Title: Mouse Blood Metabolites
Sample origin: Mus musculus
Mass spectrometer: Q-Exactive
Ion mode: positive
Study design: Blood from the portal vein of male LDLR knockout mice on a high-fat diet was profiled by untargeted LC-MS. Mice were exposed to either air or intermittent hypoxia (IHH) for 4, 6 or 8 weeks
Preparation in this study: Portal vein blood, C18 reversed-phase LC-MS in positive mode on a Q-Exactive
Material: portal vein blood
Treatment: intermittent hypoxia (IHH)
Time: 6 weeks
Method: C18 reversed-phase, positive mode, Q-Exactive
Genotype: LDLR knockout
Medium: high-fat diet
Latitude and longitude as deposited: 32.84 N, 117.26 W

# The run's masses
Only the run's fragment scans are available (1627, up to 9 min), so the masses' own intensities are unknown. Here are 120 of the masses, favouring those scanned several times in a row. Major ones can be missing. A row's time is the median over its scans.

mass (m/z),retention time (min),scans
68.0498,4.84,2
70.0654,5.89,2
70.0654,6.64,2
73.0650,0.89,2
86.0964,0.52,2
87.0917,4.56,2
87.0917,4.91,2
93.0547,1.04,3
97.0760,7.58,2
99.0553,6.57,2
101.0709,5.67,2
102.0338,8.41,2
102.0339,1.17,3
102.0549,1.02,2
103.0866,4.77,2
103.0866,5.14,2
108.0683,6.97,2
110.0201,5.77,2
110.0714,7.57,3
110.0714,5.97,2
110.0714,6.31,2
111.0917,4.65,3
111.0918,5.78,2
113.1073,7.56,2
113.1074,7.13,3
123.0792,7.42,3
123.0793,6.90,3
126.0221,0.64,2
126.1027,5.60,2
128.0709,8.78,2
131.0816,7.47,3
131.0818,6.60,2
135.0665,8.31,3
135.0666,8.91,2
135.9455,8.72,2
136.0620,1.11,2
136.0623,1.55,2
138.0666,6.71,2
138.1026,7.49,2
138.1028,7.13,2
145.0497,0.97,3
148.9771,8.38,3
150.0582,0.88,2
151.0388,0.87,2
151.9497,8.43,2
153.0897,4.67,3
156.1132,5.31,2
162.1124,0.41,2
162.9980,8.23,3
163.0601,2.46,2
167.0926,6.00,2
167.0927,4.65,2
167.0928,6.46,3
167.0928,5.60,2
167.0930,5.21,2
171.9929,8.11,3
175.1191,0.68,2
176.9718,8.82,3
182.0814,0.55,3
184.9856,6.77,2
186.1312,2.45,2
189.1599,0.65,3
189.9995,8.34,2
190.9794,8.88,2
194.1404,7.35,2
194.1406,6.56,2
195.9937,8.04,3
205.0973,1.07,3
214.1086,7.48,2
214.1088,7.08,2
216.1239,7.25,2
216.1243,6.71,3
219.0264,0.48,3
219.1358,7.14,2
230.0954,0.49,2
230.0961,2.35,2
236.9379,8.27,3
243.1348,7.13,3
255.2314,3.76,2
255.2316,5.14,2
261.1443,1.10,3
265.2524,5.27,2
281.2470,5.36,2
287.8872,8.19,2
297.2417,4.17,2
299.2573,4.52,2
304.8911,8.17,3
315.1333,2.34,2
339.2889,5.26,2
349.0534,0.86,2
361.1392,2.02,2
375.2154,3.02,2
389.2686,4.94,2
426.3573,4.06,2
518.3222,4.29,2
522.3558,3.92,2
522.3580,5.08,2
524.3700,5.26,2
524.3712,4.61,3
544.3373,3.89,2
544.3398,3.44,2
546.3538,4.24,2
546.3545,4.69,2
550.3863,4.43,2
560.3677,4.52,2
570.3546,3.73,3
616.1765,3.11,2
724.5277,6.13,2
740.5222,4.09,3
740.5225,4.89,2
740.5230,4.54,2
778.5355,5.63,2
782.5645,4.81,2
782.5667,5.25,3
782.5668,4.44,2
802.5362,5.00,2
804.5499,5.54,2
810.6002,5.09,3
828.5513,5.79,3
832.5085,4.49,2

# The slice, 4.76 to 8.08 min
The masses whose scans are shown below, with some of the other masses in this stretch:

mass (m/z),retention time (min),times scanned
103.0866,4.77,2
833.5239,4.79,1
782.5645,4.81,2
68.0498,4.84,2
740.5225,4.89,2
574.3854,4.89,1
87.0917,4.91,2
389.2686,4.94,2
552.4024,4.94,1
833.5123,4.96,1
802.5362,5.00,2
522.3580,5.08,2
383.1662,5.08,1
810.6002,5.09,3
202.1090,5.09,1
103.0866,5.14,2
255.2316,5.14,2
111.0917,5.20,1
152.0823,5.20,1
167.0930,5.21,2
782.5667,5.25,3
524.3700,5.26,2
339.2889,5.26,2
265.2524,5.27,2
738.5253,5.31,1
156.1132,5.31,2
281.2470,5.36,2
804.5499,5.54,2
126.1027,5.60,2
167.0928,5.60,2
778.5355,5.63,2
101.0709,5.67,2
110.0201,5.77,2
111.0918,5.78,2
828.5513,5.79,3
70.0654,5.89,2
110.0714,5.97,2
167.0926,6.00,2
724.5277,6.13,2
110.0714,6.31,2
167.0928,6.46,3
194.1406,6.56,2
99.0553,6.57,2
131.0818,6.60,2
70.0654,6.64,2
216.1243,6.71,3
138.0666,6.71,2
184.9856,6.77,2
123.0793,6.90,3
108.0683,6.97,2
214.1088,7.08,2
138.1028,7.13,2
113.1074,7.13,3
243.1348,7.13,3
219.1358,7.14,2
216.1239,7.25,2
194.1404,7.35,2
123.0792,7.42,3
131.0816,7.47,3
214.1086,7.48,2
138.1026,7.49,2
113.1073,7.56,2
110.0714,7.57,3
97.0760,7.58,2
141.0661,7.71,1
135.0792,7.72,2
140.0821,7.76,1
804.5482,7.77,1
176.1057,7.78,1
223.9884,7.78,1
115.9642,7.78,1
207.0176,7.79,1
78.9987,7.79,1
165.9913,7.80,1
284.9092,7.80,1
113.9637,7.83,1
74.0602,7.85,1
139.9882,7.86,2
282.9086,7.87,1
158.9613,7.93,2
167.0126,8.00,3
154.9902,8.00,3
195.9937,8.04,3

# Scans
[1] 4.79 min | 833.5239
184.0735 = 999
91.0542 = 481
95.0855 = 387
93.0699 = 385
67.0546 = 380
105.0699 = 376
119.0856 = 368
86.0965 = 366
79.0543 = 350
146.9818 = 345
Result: Low-mass fragments fit 119.0856 C9H11+, 105.0699 C8H9+, 95.0855 C7H11+, 93.0699 C7H9+, 91.0542 C7H7+, 86.0965 C5H12N+, 79.0543 C6H7+, 67.0546 C5H7+.

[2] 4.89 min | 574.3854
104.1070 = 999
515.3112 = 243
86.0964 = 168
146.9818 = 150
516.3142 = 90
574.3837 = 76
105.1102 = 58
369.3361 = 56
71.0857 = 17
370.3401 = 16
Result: Likely the lipid PC O-20:0 (C28H58NO7P, [M+Na]+). This ion alone may not settle the call.
Fragment ions: 86.0964: C5H12N+ | 104.1070: C5H14NO+ | 146.9818: C2H5NaO4P+ | 369.3361: C23H45O3+ | 515.3112: C25H49NaO7P+ (loss of C3H9N) | 574.3837: C28H58NNaO7P+ precursor

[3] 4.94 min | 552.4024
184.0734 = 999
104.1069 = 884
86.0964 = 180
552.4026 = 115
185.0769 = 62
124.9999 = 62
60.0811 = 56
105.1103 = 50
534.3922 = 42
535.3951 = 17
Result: Appears at about the same time as scan 2, and together they fit one molecule, C28H58NO7P, as [M+Na]+ there and [M+H]+ here. LPC 20:0, C28H58NO7P, [M+H]+; lysophosphatidylcholine by its class-specific fragments. Branching and the place of the chain on the backbone are not determined.
Fragment ions: 60.0811: C3H10N+ | 86.0964: C5H12N+ | 104.1069: C5H14NO+ | 124.9999: C2H6O4P+ | 184.0734: C5H15NO4P+ | 534.3922: C28H57NO6P+ (loss of H2O) | 552.4026: C28H59NO7P+ precursor

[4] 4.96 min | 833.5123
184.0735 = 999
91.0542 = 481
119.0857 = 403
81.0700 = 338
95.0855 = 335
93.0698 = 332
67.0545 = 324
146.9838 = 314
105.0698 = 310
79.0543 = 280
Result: Low-mass fragments fit 119.0857 C9H11+, 105.0698 C8H9+, 95.0855 C7H11+, 93.0698 C7H9+, 91.0542 C7H7+, 81.0700 C6H9+, 79.0543 C6H7+, 67.0545 C5H7+.

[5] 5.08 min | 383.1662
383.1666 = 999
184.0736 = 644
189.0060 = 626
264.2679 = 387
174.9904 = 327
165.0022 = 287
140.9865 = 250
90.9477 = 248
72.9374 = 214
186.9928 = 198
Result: Likely iron adduct ion: FeC14H35N2O4S+. A better scan would help confirm this.

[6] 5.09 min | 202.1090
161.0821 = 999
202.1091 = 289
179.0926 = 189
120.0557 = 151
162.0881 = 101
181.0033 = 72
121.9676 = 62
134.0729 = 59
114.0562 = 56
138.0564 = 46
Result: Ion formula C10H12N5+; adduct and structure open. A better scan would help confirm this.
Fragment ions: 120.0557: C6H6N3+ (loss of C4H6N2) | 161.0821: C8H9N4+ (loss of C2H3N) | 202.1091: C10H12N5+ precursor

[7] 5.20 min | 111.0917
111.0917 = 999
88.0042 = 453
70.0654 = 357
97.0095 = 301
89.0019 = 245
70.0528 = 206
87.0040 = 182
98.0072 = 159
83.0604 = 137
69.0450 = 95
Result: Ion formula C6H11N2+; adduct and structure open.

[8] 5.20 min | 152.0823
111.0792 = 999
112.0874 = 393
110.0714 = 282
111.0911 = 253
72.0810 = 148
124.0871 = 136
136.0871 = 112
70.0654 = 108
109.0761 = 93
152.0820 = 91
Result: Ion C7H10N3O+, likely [M+H]+ of C7H9N3O; structure open.
Fragment ions: 70.0654: C4H8N+ (loss of C3H2N2O) | 109.0761: C6H9N2+ (loss of HNCO) | 110.0714: C5H8N3+ (loss of C2H2O) | 124.0871: C6H10N3+ (loss of CO) | 152.0820: C7H10N3O+ precursor

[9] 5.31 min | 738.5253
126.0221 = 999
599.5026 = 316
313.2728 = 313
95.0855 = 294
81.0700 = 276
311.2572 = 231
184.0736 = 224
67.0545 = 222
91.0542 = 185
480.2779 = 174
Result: Low-mass fragments fit 95.0855 C7H11+, 91.0542 C7H7+, 81.0700 C6H9+, 67.0545 C5H7+. Ranked ion formulas (unconfirmed): C38H77NO10P+, score 0.29.

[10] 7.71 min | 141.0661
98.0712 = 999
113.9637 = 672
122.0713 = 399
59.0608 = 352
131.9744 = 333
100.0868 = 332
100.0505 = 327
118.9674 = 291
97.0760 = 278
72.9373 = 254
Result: Ion C6H9N2O2+, likely [M+H]+ of C6H8N2O2; structure open. Much of the strong signal is not assigned to this ion.

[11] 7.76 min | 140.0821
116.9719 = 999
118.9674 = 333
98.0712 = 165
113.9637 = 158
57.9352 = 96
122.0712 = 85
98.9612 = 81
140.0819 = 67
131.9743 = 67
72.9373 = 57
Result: Ion C6H10N3O+, likely [M+H]+ of C6H9N3O; structure open. Much of the strong signal is not assigned to this ion.

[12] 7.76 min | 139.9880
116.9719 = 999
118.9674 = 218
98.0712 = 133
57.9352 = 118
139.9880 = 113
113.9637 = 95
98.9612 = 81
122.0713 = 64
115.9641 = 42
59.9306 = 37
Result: Reads as inorganic or metal-containing ion.

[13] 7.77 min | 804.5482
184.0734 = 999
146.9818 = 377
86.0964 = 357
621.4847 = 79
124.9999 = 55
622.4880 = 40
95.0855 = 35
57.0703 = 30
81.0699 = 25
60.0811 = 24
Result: Ion formula probably C44H80NNaO8P+.
Fragment ions: 86.0964: C5H12N+ | 146.9818: C2H5NaO4P+

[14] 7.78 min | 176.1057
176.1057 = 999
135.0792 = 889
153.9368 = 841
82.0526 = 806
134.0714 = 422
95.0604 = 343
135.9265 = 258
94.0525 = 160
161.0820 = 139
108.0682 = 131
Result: Ion formula probably C11H14NO+. The call may need more than this one scan.

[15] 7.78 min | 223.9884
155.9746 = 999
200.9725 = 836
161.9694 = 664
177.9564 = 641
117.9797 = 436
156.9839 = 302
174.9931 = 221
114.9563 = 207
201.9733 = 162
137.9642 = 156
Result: Reads as inorganic or metal-containing ion.

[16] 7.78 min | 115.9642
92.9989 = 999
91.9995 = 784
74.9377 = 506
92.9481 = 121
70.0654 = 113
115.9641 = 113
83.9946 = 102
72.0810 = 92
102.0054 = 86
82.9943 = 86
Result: Not annotated.

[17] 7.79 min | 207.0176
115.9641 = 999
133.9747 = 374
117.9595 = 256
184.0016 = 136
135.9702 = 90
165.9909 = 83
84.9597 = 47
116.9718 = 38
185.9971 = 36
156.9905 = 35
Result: Reads as inorganic or metal-containing ion.

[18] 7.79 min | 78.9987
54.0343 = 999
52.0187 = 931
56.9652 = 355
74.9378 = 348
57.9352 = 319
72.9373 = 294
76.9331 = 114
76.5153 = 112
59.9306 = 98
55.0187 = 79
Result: Reads as inorganic or metal-containing ion. A better scan would help confirm this.

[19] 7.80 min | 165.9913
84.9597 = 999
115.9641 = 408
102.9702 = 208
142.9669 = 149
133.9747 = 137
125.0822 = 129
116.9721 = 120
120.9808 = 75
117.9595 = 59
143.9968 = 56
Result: Reads as inorganic or metal-containing ion.

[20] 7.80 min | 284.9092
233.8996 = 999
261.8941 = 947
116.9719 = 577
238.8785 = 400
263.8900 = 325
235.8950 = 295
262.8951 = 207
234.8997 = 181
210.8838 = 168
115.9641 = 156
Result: Reads as inorganic or metal-containing ion.

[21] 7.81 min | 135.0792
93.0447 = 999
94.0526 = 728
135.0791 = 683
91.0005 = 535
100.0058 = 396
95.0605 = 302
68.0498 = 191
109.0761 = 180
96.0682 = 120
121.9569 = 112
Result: Low-mass fragments fit 95.0605 C5H7N2+, 93.0447 C5H5N2+, 68.0498 C4H6N+.

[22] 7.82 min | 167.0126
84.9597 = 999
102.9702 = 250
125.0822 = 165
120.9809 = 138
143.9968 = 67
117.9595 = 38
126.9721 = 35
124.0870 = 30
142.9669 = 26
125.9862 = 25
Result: Reads as inorganic or metal-containing ion.

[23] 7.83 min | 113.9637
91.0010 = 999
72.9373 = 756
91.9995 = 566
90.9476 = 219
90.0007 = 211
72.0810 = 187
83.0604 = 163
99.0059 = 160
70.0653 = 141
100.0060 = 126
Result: Likely iron adduct ion: FeC2H4NO+. A better scan would help confirm this.

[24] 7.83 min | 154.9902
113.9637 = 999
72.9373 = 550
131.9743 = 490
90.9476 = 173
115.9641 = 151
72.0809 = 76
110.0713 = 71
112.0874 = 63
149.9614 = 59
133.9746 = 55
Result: Reads as inorganic or metal-containing ion.

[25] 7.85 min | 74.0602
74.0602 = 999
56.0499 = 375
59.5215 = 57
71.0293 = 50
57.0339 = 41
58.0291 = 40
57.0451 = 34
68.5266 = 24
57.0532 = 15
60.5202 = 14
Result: Ion C3H8NO+, likely [M+H]+ of C3H7NO; structure open.
Possible structures for C3H7NO [M+H]+ (probability): Aminoacetone, CC(=O)CN 42% | Acetone oxime, CC(C)=NO 6% | N-Methylacetamide, CNC(C)=O 3% | 3-Aminopropanal, NCCC=O 3% | other 46%
Fragment ions: 56.0499: C3H6N+ (loss of H2O) | 57.0339: C3H5O+ (loss of NH3) | 58.0291: C2H4NO+ (loss of CH4) | 74.0602: C3H8NO+ precursor

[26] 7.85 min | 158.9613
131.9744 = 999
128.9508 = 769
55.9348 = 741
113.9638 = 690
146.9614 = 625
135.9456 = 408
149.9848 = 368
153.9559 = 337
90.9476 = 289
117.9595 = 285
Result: Reads as salt cluster ion.

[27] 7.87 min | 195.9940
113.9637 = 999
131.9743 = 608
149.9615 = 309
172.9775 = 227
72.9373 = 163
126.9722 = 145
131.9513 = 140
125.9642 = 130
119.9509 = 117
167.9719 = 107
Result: Reads as inorganic or metal-containing ion.

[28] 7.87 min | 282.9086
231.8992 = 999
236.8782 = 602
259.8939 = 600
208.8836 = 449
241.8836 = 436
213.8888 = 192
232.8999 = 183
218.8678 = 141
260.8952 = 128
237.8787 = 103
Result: Reads as inorganic or metal-containing ion.

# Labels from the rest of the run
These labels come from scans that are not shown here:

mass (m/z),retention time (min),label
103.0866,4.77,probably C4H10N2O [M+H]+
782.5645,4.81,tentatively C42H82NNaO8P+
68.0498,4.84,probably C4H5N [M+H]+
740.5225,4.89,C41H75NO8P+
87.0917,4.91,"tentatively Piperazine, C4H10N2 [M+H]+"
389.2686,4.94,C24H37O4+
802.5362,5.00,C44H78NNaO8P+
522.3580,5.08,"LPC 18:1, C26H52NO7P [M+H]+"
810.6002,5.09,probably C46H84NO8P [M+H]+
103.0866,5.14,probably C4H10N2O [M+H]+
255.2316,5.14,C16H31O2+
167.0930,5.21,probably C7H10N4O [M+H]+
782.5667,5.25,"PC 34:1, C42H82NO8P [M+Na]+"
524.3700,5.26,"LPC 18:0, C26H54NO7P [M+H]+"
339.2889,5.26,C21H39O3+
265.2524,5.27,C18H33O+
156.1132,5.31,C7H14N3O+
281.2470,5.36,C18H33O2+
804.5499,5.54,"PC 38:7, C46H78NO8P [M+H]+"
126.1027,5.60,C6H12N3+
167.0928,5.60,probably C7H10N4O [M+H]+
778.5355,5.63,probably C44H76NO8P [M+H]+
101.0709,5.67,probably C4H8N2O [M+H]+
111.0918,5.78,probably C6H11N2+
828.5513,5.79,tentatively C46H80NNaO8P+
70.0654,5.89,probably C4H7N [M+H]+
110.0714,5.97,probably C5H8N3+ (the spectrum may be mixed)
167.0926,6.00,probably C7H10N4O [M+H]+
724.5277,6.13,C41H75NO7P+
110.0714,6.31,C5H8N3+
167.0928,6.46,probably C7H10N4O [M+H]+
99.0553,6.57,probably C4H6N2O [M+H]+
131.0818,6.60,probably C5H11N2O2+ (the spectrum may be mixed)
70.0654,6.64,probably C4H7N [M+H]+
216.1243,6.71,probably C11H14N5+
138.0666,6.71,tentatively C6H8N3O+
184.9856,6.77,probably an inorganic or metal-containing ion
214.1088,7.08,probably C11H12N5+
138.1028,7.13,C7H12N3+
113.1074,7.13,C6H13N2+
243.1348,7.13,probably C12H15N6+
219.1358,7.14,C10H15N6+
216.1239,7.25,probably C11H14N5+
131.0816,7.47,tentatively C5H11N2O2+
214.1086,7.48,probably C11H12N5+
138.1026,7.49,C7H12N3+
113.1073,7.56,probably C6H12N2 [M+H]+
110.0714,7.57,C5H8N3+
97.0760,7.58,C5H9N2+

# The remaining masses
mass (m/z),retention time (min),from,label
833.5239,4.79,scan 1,unlabelled
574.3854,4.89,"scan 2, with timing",probably [M+Na]+ of the molecule that gives 552.4024 (LPC 20:0)
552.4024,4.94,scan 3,"LPC 20:0, C28H58NO7P [M+H]+"
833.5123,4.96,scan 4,unlabelled
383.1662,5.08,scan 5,probably an iron adduct ion
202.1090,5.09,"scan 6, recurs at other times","probably C10H12N5+ (perhaps background, or a peak's tail)"
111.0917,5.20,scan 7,probably C6H11N2+
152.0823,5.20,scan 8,probably C7H9N3O [M+H]+
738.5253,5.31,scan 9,unlabelled
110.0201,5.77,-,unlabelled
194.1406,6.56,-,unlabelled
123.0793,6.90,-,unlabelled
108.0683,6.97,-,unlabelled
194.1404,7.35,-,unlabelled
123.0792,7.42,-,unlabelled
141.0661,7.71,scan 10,probably C6H8N2O2 [M+H]+ (the spectrum may be mixed)
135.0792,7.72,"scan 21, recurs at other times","unlabelled (perhaps background, or a peak's tail)"
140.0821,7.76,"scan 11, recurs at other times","probably C6H9N3O [M+H]+ (the spectrum may be mixed) (perhaps background, or a peak's tail)"
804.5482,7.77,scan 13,tentatively C44H80NNaO8P+
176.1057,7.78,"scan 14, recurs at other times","tentatively C11H14NO+ (perhaps background, or a peak's tail)"
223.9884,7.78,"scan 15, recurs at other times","probably an inorganic or metal-containing ion (perhaps background, or a peak's tail)"
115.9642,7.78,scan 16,unlabelled
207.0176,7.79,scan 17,probably an inorganic or metal-containing ion
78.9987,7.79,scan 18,probably an inorganic or metal-containing ion
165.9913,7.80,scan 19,probably an inorganic or metal-containing ion
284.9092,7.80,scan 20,probably an inorganic or metal-containing ion
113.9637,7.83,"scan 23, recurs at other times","probably an iron adduct ion (perhaps background, or a peak's tail)"
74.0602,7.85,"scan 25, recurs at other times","probably C3H7NO [M+H]+ (perhaps background, or a peak's tail)"
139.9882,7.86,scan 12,probably an inorganic or metal-containing ion
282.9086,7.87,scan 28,probably an inorganic or metal-containing ion
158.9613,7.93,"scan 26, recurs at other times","probably a salt cluster ion (perhaps background, or a peak's tail)"
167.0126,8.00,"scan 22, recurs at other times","probably an inorganic or metal-containing ion (perhaps background, or a peak's tail)"
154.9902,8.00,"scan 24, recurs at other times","probably an inorganic or metal-containing ion (perhaps background, or a peak's tail)"
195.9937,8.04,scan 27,probably an inorganic or metal-containing ion

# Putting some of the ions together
- At 4.94 min, 2 masses probably come from one molecule, LPC 20:0 (C28H58NO7P): 552.4024 [M+H]+ and 574.3854 [M+Na]+.